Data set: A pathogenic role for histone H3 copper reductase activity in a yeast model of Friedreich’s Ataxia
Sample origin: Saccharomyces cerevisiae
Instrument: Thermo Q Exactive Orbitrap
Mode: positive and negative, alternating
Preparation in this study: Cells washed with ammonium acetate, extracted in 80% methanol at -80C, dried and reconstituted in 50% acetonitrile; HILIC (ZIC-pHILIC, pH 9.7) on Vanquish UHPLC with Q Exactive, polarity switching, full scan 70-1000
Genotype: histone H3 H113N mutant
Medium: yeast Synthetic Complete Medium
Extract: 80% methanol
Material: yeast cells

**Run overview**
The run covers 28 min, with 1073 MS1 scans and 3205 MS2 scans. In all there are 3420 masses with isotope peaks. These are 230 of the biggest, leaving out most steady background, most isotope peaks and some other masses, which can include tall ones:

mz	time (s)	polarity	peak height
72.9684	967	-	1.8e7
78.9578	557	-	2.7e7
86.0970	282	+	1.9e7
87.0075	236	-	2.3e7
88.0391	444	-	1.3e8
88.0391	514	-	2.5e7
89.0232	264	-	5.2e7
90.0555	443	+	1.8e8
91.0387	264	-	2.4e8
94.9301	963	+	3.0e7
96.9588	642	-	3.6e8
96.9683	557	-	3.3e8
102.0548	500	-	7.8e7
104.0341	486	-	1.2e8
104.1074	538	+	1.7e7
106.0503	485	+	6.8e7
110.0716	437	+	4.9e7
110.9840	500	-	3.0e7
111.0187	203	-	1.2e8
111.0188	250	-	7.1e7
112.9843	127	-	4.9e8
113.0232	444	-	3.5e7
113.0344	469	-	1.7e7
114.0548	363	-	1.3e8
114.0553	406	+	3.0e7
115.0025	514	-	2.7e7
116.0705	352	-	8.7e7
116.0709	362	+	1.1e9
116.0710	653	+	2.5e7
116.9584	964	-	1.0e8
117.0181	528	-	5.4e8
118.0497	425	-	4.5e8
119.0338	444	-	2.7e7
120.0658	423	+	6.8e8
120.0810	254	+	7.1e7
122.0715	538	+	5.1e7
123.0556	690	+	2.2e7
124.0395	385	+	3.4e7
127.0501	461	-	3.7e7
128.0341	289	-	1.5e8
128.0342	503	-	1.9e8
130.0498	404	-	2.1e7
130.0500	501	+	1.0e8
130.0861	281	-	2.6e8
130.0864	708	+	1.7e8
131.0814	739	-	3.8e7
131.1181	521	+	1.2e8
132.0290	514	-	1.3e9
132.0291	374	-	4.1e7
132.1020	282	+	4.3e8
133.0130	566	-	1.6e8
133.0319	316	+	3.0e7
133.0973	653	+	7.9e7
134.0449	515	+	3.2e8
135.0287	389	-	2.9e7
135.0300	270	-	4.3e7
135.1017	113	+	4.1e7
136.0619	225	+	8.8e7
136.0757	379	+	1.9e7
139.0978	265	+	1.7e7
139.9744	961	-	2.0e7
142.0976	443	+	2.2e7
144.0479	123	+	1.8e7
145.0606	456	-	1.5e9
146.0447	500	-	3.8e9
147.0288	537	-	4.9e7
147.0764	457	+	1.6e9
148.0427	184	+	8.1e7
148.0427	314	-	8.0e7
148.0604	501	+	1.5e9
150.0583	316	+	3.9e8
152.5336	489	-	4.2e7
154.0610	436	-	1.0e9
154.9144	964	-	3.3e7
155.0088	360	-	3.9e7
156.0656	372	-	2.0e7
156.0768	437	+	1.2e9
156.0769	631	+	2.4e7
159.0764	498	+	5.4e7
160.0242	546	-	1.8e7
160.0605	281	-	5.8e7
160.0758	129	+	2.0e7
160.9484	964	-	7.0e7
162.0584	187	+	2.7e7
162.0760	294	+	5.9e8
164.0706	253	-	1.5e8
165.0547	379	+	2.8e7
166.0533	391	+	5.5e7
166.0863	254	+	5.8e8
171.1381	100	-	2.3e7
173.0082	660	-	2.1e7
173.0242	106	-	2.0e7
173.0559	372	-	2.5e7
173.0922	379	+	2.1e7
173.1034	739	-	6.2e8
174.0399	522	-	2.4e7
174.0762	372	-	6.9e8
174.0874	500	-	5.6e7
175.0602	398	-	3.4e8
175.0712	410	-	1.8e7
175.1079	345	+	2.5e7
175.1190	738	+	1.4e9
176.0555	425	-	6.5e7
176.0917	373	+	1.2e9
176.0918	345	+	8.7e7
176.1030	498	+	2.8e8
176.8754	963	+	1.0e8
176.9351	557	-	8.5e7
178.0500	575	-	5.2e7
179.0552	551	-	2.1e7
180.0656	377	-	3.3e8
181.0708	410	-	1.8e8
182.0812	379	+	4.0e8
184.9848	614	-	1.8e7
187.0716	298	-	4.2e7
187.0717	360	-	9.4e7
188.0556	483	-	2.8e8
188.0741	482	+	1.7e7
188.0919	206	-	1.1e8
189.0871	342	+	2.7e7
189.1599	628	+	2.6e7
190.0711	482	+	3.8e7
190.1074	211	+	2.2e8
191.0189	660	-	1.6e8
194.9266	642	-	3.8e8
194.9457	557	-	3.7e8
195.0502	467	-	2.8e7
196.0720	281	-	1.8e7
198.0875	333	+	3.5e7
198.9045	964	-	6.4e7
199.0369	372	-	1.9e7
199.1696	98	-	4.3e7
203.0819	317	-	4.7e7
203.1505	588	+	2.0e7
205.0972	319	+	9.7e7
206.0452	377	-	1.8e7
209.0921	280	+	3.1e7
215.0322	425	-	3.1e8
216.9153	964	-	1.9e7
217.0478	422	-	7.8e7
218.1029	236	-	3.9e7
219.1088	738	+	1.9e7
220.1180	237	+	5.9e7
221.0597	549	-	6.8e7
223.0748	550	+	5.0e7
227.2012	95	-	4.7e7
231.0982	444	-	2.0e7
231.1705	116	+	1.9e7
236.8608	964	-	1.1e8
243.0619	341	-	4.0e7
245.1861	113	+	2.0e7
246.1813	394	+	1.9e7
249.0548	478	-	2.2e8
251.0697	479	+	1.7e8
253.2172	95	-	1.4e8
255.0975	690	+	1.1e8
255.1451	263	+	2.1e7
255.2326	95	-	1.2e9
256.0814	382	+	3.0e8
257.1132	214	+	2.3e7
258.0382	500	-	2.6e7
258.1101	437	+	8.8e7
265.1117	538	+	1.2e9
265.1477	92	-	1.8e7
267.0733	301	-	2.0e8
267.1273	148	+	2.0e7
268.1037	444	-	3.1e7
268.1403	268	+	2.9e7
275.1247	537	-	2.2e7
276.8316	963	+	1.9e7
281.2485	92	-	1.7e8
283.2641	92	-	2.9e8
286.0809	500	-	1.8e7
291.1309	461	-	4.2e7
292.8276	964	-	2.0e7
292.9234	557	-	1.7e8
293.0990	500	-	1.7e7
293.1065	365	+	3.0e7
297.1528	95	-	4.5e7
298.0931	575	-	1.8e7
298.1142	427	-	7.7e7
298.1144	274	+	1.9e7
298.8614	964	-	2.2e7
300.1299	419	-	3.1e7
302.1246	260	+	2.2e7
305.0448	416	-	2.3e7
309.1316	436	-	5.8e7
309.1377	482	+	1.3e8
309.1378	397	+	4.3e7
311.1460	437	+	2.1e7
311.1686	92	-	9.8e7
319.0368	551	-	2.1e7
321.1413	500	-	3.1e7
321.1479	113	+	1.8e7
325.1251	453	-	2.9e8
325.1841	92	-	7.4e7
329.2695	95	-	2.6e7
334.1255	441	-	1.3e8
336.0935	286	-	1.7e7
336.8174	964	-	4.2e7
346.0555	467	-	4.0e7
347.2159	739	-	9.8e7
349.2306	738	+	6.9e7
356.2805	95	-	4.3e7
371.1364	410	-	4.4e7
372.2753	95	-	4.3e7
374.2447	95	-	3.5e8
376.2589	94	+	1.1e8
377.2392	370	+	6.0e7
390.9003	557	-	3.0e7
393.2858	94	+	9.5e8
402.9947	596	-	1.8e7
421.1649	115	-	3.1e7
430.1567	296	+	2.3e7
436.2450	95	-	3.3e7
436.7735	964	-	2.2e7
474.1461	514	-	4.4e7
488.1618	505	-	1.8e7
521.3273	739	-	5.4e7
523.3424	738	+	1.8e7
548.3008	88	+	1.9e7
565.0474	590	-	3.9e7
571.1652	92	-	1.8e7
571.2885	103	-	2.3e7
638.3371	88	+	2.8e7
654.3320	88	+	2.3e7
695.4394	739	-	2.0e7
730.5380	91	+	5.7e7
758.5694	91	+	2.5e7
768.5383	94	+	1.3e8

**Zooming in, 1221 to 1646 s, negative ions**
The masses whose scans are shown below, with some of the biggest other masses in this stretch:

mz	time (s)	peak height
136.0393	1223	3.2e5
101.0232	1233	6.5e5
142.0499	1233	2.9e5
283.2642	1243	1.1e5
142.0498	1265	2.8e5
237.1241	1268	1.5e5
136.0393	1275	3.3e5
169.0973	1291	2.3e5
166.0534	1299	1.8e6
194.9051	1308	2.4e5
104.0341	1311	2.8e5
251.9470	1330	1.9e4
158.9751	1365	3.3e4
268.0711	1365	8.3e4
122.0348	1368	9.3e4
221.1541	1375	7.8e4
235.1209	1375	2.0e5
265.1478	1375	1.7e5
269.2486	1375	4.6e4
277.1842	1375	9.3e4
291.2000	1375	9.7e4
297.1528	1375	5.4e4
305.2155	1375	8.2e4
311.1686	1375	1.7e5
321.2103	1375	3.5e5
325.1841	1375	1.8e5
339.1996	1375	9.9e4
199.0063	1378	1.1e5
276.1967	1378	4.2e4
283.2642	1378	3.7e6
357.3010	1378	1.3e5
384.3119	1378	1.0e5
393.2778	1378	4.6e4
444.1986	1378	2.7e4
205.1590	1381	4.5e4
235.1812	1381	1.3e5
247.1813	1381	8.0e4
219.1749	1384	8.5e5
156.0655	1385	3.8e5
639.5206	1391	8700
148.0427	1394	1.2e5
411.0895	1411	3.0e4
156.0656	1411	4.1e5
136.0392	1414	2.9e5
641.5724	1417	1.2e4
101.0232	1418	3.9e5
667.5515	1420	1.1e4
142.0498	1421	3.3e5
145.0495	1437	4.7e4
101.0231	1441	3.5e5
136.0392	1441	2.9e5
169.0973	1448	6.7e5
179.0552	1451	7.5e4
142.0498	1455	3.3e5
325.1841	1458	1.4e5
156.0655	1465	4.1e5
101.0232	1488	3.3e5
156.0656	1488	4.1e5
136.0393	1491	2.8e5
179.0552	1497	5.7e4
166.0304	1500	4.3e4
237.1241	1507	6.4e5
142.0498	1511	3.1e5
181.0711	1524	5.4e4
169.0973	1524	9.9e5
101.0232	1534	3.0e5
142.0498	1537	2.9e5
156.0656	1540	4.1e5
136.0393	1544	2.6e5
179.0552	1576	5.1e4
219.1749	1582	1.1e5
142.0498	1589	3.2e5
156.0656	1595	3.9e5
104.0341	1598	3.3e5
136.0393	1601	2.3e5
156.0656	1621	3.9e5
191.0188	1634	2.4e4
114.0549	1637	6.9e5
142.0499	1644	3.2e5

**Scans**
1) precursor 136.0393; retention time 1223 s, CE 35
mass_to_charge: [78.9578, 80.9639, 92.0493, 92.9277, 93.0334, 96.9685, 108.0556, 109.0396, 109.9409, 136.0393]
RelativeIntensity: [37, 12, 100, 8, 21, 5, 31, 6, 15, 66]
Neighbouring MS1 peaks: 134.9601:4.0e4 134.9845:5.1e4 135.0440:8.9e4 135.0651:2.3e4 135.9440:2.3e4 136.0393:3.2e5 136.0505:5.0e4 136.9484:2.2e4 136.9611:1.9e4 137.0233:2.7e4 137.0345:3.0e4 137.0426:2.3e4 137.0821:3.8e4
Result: Losses from the precursor: HNCO to 93.0334, CO2 to 92.0493. No formula scored well. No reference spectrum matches.

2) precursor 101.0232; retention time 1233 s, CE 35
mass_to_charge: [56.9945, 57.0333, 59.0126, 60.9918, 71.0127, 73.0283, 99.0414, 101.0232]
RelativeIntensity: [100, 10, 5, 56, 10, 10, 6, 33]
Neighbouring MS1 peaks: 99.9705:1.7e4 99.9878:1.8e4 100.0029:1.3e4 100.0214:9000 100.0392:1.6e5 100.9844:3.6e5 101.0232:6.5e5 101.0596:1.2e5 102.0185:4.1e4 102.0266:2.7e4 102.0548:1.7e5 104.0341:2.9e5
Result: Losses from the precursor: CH2O to 71.0127, CO2 to 57.0333. No formula scored well. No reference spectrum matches.

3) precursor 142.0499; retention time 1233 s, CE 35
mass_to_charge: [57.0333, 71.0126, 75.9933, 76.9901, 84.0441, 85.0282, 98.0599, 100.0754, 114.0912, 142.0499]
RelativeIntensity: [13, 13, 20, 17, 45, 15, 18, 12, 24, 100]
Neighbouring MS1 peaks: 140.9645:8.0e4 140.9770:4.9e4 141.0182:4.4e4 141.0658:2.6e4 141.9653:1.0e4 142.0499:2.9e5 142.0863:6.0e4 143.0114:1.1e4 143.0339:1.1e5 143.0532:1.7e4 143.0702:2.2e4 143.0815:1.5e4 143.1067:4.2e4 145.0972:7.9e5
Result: Losses from the precursor: CO2 to 98.0599. No formula scored well. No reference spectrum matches.

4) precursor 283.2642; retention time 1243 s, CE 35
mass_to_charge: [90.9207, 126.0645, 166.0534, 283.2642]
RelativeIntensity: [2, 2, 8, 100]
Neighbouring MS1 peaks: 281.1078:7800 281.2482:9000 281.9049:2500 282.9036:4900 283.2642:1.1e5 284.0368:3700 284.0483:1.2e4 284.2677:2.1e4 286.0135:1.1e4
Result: The ion is C18H35O2-.

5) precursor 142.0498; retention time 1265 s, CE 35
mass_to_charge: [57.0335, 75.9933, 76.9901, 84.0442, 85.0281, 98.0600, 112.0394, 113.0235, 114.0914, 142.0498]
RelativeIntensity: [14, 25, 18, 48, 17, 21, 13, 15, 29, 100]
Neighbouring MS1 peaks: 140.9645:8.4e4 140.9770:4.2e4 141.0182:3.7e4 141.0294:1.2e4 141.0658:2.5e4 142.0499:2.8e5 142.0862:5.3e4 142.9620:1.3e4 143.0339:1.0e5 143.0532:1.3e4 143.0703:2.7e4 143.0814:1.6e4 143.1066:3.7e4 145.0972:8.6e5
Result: Losses from the precursor: CH2O to 112.0394, CO2 to 98.0600. No formula scored well. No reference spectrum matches.

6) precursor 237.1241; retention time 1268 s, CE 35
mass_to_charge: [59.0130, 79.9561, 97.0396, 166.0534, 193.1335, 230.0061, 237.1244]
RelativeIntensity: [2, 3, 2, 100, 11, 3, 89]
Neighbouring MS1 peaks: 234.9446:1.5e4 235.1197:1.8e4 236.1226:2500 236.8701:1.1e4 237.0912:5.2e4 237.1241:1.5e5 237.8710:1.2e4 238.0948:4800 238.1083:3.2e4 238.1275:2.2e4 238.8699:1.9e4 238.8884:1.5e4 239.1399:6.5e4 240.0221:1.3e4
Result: Losses from the precursor: CO2 to 193.1335. Ranked ion formulas (unconfirmed): C12H17N2O3- 0.77. Top candidate: [M-H]- of C12H18N2O3. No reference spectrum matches.

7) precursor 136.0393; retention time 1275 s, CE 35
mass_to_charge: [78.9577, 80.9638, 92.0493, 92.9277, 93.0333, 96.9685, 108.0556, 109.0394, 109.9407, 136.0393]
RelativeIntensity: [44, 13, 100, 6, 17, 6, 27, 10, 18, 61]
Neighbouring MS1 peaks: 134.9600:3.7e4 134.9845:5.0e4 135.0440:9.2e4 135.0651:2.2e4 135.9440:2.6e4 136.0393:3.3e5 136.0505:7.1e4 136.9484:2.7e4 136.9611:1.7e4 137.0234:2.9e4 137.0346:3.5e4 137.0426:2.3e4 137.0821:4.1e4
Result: Losses from the precursor: HNCO to 93.0333, CO2 to 92.0493. No formula scored well. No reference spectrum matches.

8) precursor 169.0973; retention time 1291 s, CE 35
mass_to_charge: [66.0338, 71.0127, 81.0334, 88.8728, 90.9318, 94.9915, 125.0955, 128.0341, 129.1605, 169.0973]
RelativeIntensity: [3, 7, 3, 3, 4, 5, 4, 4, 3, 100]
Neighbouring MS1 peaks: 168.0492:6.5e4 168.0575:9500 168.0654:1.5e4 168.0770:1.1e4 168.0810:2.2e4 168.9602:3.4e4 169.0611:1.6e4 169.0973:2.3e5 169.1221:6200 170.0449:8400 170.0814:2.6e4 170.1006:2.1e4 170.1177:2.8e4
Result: Tentative composition C8H13N2O2-. This spectrum alone may not be enough to confirm it.

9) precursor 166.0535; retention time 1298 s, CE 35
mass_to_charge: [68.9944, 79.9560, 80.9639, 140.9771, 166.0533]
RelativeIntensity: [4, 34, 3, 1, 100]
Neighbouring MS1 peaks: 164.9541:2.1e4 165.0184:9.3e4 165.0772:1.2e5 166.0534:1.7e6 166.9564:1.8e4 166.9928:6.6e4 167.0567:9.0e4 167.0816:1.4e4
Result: Likely inorganic or metal-containing ion. A better scan would help confirm this. Confidence 0.78.

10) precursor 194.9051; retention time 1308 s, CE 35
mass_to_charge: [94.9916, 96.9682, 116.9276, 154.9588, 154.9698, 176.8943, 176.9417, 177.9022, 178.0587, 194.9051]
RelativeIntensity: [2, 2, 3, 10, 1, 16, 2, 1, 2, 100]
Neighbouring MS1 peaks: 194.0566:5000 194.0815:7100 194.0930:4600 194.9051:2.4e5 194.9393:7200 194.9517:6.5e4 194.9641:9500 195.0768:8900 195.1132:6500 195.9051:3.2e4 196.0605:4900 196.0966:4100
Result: Likely inorganic or metal-containing ion. Confidence 0.80.

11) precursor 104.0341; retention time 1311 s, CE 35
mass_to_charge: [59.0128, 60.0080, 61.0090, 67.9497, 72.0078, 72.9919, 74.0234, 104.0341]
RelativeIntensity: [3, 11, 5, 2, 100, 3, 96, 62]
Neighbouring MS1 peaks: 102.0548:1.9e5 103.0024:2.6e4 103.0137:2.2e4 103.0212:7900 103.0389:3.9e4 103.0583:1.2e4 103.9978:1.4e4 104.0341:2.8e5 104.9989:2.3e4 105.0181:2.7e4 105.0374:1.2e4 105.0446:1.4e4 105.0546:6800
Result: Losses from the precursor: CH2O to 74.0234, CH4O to 72.0078. No formula scored well. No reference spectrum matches.

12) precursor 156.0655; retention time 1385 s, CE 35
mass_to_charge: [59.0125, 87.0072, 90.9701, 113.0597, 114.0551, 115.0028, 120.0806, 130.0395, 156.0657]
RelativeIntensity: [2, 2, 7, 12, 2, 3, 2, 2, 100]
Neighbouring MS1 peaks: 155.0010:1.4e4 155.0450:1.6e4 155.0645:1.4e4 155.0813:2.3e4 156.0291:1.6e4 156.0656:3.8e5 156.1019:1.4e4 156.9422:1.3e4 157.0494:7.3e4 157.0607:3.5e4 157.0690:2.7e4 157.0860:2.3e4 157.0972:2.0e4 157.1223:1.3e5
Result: Losses from the precursor: C2H2O to 114.0551, HNCO to 113.0597. No formula scored well. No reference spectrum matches.

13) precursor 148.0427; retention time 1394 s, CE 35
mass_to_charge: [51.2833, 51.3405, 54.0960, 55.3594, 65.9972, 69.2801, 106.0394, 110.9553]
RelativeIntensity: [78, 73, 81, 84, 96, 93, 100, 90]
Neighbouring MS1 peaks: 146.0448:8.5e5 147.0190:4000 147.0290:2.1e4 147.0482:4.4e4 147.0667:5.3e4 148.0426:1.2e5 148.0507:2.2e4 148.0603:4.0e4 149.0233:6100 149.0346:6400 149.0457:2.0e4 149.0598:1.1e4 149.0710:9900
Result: Tentative composition C5H8NO4-. What was isolated is the M+2 isotope of that ion.

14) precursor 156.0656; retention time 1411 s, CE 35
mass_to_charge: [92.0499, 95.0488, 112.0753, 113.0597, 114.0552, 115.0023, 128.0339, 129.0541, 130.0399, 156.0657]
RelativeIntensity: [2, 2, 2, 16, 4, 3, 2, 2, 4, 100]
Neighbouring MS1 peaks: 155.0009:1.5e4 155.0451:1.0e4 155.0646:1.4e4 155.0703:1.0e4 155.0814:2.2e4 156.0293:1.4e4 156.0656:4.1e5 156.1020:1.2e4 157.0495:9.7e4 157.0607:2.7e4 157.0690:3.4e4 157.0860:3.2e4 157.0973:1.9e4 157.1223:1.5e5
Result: Losses from the precursor: HCN to 129.0541, C2H4 to 128.0339, C2H2O to 114.0552, HNCO to 113.0597. Fragments with one fitting formula: 92.0499 C6H6N-. No formula scored well. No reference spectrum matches.

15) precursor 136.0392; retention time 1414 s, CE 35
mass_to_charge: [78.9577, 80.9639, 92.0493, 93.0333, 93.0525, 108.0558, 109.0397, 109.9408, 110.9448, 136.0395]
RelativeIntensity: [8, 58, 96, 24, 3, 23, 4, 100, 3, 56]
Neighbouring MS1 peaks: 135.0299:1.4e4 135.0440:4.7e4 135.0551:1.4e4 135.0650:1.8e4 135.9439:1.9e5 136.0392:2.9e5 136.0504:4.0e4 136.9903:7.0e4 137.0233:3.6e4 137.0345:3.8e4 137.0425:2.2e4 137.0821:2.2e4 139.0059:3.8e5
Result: Losses from the precursor: HNCO to 93.0333, CO2 to 92.0493. No formula scored well. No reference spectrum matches.

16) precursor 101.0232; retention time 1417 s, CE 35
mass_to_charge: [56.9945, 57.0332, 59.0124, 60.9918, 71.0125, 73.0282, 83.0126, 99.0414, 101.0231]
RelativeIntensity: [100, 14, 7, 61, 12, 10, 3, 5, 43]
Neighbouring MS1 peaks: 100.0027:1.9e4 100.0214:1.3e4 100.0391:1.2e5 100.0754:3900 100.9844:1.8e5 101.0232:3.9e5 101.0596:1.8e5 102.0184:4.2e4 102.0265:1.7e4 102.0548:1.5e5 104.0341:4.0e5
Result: Losses from the precursor: CO to 73.0282, CH2O to 71.0125, CO2 to 57.0332. No formula scored well. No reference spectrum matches.

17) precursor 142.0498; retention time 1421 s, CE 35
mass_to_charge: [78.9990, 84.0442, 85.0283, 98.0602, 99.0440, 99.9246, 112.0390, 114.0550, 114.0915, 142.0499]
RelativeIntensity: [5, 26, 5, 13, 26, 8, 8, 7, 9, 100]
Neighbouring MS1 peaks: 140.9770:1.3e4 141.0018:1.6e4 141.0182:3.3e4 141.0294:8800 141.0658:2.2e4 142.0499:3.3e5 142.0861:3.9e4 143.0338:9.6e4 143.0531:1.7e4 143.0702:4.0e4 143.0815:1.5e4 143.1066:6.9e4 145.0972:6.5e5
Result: Losses from the precursor: CO to 114.0550, CH2O to 112.0390, HNCO to 99.0440, CO2 to 98.0602. No formula scored well. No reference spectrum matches.

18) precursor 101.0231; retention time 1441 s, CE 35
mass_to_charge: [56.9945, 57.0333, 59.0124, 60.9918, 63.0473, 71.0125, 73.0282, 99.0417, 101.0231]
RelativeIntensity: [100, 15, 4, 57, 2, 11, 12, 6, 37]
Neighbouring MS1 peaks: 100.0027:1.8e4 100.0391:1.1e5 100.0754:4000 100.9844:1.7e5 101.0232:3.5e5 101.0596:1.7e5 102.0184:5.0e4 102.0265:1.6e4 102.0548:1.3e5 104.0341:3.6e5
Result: No formula scored well. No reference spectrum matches. The spectrum may be mixed.

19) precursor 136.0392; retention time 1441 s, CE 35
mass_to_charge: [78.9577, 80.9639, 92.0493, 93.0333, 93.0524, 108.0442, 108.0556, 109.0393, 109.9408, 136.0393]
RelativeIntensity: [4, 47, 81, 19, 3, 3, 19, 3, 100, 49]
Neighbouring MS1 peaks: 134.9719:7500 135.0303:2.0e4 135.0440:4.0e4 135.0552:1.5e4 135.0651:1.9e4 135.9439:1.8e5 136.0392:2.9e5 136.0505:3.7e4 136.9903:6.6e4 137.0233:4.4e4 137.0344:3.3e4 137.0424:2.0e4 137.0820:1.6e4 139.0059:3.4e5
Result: Losses from the precursor: HNCO to 93.0333, CO2 to 92.0493. No formula scored well. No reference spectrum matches.

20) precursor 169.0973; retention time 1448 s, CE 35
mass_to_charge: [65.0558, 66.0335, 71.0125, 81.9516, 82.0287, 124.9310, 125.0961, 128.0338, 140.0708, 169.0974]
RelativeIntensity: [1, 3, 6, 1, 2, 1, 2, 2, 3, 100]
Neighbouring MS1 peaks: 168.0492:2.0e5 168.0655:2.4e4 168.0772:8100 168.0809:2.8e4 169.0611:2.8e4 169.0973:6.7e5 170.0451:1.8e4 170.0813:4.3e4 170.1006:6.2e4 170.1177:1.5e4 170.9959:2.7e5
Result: Tentative composition C8H13N2O2-. This spectrum alone may not be enough to confirm it.

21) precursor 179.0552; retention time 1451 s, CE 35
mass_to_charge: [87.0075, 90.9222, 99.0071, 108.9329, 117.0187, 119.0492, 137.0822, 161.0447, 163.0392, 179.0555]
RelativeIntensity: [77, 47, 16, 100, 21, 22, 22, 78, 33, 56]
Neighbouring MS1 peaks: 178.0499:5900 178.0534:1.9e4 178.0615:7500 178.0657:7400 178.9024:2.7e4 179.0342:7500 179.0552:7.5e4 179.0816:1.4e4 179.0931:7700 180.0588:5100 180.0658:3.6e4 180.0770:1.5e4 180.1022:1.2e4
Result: Tentative composition C6H11O6-. This spectrum alone may not be enough to confirm it. Some main peaks are unassigned, so the spectrum may be mixed.

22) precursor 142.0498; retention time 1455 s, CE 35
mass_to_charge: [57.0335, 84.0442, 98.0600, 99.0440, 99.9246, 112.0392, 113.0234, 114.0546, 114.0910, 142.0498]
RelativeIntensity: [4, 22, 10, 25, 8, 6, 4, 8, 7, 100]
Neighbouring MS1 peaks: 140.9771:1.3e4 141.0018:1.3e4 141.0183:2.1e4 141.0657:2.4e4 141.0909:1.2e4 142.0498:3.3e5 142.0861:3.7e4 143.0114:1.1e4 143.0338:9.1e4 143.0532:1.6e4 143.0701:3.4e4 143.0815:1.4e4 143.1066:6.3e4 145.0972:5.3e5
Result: Losses from the precursor: CO to 114.0546, CH2O to 112.0392, HNCO to 99.0440, CO2 to 98.0600. No formula scored well. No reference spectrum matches.

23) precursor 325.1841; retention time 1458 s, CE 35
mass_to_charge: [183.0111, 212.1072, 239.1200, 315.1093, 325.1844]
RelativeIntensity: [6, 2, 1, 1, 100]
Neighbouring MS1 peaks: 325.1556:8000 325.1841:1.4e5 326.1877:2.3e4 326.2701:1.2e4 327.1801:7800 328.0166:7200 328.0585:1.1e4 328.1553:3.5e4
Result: Tentative composition C18H29O3S-.

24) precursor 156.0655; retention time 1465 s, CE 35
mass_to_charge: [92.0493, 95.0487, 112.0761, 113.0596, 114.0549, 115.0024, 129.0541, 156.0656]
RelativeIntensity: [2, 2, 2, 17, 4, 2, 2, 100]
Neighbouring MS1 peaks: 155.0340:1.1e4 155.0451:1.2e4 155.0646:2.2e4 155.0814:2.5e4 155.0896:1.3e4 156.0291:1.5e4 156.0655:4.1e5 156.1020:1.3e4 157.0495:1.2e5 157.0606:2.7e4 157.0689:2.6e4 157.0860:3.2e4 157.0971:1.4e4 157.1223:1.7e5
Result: Losses from the precursor: HCN to 129.0541, C2H2O to 114.0549, HNCO to 113.0596, CH2O2 + H2O to 92.0493. No formula scored well. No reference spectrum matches.

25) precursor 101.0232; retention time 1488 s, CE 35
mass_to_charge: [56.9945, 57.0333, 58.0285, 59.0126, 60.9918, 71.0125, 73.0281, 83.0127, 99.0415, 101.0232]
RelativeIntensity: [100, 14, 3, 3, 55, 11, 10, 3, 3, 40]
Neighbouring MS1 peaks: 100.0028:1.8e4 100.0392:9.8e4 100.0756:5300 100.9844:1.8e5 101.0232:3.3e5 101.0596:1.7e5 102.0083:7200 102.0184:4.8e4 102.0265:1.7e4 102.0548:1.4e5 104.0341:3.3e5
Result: No formula scored well. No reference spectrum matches. The spectrum may be mixed.

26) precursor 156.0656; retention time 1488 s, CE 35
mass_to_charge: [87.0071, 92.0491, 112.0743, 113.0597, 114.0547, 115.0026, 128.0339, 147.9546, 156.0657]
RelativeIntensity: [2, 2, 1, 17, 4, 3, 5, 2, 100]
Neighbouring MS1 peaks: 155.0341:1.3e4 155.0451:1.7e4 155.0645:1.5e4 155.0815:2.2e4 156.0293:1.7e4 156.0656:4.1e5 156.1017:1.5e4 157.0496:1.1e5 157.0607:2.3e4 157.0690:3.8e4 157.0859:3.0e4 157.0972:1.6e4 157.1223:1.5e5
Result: Losses from the precursor: C2H4 to 128.0339, C2H2O to 114.0547, HNCO to 113.0597, CH2O2 + H2O to 92.0491. No formula scored well. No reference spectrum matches.

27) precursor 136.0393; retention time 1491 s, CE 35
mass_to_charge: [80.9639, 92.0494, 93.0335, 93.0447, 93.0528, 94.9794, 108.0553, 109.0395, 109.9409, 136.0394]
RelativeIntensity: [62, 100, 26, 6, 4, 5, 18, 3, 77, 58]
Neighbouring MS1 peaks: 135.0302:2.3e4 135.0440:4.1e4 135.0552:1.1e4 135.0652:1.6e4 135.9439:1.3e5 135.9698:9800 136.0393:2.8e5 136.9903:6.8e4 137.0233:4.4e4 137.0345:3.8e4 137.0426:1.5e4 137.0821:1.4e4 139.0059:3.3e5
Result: Losses from the precursor: HNCO to 93.0335, CO2 to 92.0494. No formula scored well. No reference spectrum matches.

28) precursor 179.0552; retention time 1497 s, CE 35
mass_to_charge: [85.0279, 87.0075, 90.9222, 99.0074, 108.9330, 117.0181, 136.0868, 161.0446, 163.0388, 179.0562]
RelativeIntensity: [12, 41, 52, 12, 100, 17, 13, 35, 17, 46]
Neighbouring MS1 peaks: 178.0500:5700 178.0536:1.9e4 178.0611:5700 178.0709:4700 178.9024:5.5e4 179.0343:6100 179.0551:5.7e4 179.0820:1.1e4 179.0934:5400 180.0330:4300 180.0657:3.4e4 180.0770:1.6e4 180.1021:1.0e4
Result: Tentative composition C6H11O6-. This spectrum alone may not be enough to confirm it. Some main peaks are unassigned, so the spectrum may be mixed. The spectrum may be mixed.

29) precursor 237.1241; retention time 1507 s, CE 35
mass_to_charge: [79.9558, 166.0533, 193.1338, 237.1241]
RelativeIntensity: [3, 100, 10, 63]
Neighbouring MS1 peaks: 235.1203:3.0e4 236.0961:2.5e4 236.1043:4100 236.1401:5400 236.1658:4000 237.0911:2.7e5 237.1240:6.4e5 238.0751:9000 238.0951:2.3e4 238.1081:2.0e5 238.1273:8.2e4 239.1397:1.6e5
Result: Ranked ion formulas (unconfirmed): C12H17N2O3- 0.85. Top candidate: [M-H]- of C12H18N2O3. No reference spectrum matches.

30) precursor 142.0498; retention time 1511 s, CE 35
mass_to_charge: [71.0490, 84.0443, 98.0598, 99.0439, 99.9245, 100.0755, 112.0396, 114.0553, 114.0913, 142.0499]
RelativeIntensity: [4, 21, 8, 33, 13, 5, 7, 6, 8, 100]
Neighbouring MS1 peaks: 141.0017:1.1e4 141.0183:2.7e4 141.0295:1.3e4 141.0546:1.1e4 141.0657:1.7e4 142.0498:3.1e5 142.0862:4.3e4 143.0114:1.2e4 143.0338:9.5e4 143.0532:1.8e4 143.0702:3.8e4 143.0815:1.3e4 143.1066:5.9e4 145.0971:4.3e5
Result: Losses from the precursor: CO to 114.0553, CH2O to 112.0396, HNCO to 99.0439, CO2 to 98.0598. Fragments with one fitting formula: 114.0553 C5H8NO2-. No formula scored well. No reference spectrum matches.

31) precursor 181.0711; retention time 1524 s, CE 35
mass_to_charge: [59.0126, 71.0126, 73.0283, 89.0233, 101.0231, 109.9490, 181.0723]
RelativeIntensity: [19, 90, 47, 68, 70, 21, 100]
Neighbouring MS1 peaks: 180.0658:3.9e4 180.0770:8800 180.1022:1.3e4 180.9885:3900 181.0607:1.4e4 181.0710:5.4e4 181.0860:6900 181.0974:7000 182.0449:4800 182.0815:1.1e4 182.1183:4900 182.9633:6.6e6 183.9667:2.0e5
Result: Tentative composition C6H13O6-. This spectrum alone may not be enough to confirm it.

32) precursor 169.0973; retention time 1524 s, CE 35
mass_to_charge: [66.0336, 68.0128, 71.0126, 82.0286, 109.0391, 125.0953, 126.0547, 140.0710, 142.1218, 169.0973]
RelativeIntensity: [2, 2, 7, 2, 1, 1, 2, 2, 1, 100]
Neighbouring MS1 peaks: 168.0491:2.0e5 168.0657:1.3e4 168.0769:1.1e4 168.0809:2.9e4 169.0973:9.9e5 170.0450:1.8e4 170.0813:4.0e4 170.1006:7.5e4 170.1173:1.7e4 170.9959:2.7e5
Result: Tentative composition C8H13N2O2-. This spectrum alone may not be enough to confirm it.

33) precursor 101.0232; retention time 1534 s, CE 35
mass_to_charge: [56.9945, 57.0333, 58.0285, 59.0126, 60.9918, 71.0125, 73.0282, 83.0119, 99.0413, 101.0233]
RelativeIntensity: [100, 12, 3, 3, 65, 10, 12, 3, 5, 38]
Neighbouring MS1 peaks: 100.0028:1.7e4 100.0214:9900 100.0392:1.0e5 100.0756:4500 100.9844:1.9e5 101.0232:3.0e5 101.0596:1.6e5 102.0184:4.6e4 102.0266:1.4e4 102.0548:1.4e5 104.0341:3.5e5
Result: No formula scored well. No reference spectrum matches. The spectrum may be mixed.

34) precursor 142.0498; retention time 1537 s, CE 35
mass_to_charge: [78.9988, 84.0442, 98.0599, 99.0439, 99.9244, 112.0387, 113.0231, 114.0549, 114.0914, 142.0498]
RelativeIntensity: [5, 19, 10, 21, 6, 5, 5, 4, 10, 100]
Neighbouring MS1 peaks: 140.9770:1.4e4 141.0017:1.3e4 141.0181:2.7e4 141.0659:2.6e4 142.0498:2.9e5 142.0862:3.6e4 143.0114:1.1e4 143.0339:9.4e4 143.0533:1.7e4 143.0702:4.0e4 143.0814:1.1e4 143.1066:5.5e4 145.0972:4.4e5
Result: Losses from the precursor: CO to 114.0549, CH2O to 112.0387, HNCO to 99.0439, CO2 to 98.0599. No formula scored well. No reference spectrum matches.

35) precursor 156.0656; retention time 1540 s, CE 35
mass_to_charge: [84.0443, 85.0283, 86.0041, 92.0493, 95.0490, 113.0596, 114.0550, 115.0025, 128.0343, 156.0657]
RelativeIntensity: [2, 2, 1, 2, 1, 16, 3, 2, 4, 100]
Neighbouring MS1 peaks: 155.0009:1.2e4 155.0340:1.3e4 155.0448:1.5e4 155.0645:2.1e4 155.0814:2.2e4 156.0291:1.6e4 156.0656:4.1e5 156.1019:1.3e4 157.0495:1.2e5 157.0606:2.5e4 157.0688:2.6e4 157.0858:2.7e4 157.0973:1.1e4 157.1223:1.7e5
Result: Losses from the precursor: C2H4 to 128.0343, C2H2O to 114.0550, HNCO to 113.0596, CH2O2 + H2O to 92.0493. No formula scored well. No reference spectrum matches.

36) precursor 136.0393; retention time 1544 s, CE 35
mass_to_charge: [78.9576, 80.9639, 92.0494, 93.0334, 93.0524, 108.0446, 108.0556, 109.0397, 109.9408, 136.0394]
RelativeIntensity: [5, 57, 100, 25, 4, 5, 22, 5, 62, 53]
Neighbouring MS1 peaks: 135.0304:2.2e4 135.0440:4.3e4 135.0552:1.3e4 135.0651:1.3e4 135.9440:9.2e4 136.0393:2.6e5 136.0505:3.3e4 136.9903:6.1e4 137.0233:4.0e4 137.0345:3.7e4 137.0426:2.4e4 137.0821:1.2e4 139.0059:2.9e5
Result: Losses from the precursor: HNCO to 93.0334, CO2 to 92.0494. No formula scored well. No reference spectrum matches.

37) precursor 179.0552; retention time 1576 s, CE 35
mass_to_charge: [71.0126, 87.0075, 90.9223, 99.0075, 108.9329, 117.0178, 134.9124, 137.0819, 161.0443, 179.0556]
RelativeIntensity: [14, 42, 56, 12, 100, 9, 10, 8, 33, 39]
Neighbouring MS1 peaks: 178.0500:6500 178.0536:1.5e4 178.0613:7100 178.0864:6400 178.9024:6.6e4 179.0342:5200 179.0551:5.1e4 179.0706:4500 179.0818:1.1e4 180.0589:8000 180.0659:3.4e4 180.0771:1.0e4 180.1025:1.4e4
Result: Tentative composition C6H11O6-. This spectrum alone may not be enough to confirm it. Some main peaks are unassigned, so the spectrum may be mixed. The spectrum may be mixed.

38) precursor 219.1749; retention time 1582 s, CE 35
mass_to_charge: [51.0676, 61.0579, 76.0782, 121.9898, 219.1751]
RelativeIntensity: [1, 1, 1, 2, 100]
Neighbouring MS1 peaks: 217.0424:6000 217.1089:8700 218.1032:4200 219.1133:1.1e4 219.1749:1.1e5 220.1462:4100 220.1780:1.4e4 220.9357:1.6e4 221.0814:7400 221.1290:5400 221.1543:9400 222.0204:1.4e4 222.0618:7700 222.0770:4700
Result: Tentative composition C15H23O-.

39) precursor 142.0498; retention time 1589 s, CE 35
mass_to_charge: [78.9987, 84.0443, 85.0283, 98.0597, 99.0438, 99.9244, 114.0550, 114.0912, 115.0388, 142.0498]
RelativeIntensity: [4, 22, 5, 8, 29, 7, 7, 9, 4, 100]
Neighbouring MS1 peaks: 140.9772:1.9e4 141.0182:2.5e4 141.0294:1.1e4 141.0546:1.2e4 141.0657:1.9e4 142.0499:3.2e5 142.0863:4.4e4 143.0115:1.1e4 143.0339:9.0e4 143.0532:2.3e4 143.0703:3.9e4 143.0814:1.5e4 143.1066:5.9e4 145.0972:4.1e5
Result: Losses from the precursor: HCN to 115.0388, CO to 114.0550, HNCO to 99.0438, CO2 to 98.0597. No formula scored well. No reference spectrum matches.

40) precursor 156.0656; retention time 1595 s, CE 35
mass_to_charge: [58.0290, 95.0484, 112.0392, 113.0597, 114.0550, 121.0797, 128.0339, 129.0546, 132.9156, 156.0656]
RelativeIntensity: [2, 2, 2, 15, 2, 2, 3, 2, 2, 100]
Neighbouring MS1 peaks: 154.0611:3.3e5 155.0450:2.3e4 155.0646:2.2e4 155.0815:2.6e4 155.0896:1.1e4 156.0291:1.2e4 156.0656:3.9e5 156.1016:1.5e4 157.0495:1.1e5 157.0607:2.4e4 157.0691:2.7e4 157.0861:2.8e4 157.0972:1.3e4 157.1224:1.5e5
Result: Losses from the precursor: HCN to 129.0546, C2H4 to 128.0339, C2H2O to 114.0550, HNCO to 113.0597. Fragments with one fitting formula: 58.0290 C2H4NO-. No formula scored well. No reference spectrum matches.

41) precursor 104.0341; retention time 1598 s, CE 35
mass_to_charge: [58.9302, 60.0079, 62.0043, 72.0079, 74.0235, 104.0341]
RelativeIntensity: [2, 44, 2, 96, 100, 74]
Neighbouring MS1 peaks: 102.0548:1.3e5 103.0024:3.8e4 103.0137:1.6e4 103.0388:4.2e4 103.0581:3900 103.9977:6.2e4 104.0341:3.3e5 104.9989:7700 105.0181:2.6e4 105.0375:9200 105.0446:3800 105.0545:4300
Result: Losses from the precursor: CH2O to 74.0235, CH4O to 72.0079. No formula scored well. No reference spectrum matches.

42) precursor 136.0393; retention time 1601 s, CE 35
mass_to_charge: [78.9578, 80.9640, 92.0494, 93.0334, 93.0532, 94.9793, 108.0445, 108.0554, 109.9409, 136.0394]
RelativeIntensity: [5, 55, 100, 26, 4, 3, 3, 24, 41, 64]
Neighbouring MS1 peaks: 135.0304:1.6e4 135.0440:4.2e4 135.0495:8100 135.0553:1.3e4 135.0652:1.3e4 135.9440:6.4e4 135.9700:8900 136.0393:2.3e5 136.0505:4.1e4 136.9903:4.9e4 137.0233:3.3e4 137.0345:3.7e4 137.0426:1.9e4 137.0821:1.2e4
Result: Losses from the precursor: HNCO to 93.0334, CO2 to 92.0494. No formula scored well. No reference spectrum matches.

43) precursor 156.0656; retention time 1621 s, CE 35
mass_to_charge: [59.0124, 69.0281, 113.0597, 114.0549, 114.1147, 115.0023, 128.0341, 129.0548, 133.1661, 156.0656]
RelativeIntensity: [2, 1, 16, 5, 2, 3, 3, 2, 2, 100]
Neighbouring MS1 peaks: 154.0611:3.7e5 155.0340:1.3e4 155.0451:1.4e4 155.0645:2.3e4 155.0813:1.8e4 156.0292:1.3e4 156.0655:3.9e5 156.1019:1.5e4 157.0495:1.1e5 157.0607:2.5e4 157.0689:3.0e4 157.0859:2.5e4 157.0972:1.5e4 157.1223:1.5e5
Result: Losses from the precursor: HCN to 129.0548, C2H4 to 128.0341, C2H2O to 114.0549, HNCO to 113.0597. No formula scored well. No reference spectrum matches.

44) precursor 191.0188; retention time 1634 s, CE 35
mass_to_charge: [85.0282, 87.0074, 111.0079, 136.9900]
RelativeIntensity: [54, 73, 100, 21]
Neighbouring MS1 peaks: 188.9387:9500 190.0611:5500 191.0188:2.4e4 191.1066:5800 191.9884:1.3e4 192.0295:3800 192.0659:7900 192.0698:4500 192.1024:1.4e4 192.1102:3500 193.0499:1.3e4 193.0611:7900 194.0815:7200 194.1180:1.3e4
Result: Tentative composition C6H7O7-.

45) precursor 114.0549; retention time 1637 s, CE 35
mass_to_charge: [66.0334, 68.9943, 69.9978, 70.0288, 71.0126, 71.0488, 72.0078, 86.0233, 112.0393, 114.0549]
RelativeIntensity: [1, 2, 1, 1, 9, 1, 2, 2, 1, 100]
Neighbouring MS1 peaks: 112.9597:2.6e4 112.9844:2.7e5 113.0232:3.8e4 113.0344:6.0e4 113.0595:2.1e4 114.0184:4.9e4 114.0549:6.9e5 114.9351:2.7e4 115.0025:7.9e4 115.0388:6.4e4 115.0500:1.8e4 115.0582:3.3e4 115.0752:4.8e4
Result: Losses from the precursor: C2H4 to 86.0233, C3H6 to 72.0078, HNCO to 71.0488. No formula scored well. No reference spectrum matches.

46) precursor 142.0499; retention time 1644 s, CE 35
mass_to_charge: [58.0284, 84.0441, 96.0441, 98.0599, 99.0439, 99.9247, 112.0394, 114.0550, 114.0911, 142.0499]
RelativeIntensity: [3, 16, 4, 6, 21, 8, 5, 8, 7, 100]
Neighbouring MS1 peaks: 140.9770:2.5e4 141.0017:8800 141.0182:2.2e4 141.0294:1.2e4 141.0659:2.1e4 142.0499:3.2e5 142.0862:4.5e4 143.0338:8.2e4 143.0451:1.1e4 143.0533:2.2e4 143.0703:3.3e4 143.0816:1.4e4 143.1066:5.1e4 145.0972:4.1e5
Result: Losses from the precursor: CO to 114.0550, CH2O to 112.0394, HNCO to 99.0439, CO2 to 98.0599. No formula scored well. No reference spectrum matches.

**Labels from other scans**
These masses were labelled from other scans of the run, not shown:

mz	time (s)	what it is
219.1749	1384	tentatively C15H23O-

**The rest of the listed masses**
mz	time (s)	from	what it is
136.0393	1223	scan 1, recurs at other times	unlabelled (perhaps background, or a peak's tail)
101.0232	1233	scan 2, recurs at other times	unlabelled (perhaps background, or a peak's tail)
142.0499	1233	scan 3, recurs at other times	unlabelled (perhaps background, or a peak's tail)
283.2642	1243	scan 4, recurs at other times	probably C18H35O2- (perhaps background, or a peak's tail)
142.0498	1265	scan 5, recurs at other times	unlabelled (perhaps background, or a peak's tail)
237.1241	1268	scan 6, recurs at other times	unlabelled (perhaps background, or a peak's tail)
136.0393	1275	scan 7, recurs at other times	unlabelled (perhaps background, or a peak's tail)
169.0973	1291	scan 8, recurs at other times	tentatively C8H13N2O2- (perhaps background, or a peak's tail)
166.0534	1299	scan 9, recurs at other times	probably an inorganic or metal-containing ion (perhaps background, or a peak's tail)
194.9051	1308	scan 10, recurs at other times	probably an inorganic or metal-containing ion (perhaps background, or a peak's tail)
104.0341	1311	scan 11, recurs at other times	unlabelled (perhaps background, or a peak's tail)
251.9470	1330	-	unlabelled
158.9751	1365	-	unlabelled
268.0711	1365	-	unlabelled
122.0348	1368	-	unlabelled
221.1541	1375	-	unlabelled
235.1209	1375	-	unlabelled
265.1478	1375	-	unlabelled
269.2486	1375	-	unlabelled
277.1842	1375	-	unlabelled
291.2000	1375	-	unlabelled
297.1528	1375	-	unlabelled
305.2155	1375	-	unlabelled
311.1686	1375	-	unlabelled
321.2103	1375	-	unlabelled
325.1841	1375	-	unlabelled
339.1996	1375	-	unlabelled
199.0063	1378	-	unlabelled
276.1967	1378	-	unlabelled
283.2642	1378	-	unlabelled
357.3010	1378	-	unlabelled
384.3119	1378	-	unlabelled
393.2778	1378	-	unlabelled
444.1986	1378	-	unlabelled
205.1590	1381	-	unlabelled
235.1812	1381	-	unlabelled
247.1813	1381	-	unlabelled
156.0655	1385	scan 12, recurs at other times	unlabelled (perhaps background, or a peak's tail)
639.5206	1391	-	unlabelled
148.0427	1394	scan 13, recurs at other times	perhaps an isotope peak of C5H8NO4- (perhaps background, or a peak's tail)
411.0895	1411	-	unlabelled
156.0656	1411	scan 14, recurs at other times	unlabelled (perhaps background, or a peak's tail)
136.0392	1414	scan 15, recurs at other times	unlabelled (perhaps background, or a peak's tail)
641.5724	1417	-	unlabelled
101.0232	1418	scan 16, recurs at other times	unlabelled (perhaps background, or a peak's tail)
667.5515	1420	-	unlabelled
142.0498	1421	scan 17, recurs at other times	unlabelled (perhaps background, or a peak's tail)
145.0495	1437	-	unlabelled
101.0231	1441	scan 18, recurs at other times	unlabelled (perhaps background, or a peak's tail)
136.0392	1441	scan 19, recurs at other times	unlabelled (perhaps background, or a peak's tail)
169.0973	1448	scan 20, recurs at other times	tentatively C8H13N2O2- (perhaps background, or a peak's tail)
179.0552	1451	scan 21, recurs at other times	tentatively C6H11O6- (the spectrum may be mixed) (perhaps background, or a peak's tail)
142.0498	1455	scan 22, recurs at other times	unlabelled (perhaps background, or a peak's tail)
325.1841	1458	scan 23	tentatively C18H29O3S-
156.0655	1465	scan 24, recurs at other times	unlabelled (perhaps background, or a peak's tail)
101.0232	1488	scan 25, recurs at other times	unlabelled (perhaps background, or a peak's tail)
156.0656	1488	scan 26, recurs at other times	unlabelled (perhaps background, or a peak's tail)
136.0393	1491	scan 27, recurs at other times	unlabelled (perhaps background, or a peak's tail)
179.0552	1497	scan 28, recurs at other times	tentatively C6H11O6- (the spectrum may be mixed) (perhaps background, or a peak's tail)
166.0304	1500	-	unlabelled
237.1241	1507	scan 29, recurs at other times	unlabelled (perhaps background, or a peak's tail)
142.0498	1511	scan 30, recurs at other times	unlabelled (perhaps background, or a peak's tail)
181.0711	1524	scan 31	tentatively C6H13O6-
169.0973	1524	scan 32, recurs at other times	tentatively C8H13N2O2- (perhaps background, or a peak's tail)
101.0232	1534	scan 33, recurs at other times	unlabelled (perhaps background, or a peak's tail)
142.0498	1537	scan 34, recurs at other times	unlabelled (perhaps background, or a peak's tail)
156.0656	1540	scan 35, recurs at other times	unlabelled (perhaps background, or a peak's tail)
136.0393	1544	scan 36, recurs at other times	unlabelled (perhaps background, or a peak's tail)
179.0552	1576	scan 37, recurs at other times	tentatively C6H11O6- (the spectrum may be mixed) (perhaps background, or a peak's tail)
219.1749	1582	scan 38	tentatively C15H23O-
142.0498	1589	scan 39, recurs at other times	unlabelled (perhaps background, or a peak's tail)
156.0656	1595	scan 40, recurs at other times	unlabelled (perhaps background, or a peak's tail)
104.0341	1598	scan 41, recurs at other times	unlabelled (perhaps background, or a peak's tail)
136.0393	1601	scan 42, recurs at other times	unlabelled (perhaps background, or a peak's tail)
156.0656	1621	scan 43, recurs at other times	unlabelled (perhaps background, or a peak's tail)
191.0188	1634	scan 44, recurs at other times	tentatively C6H7O7- (perhaps background, or a peak's tail)
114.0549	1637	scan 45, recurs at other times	unlabelled (perhaps background, or a peak's tail)
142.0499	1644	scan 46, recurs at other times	unlabelled (perhaps background, or a peak's tail)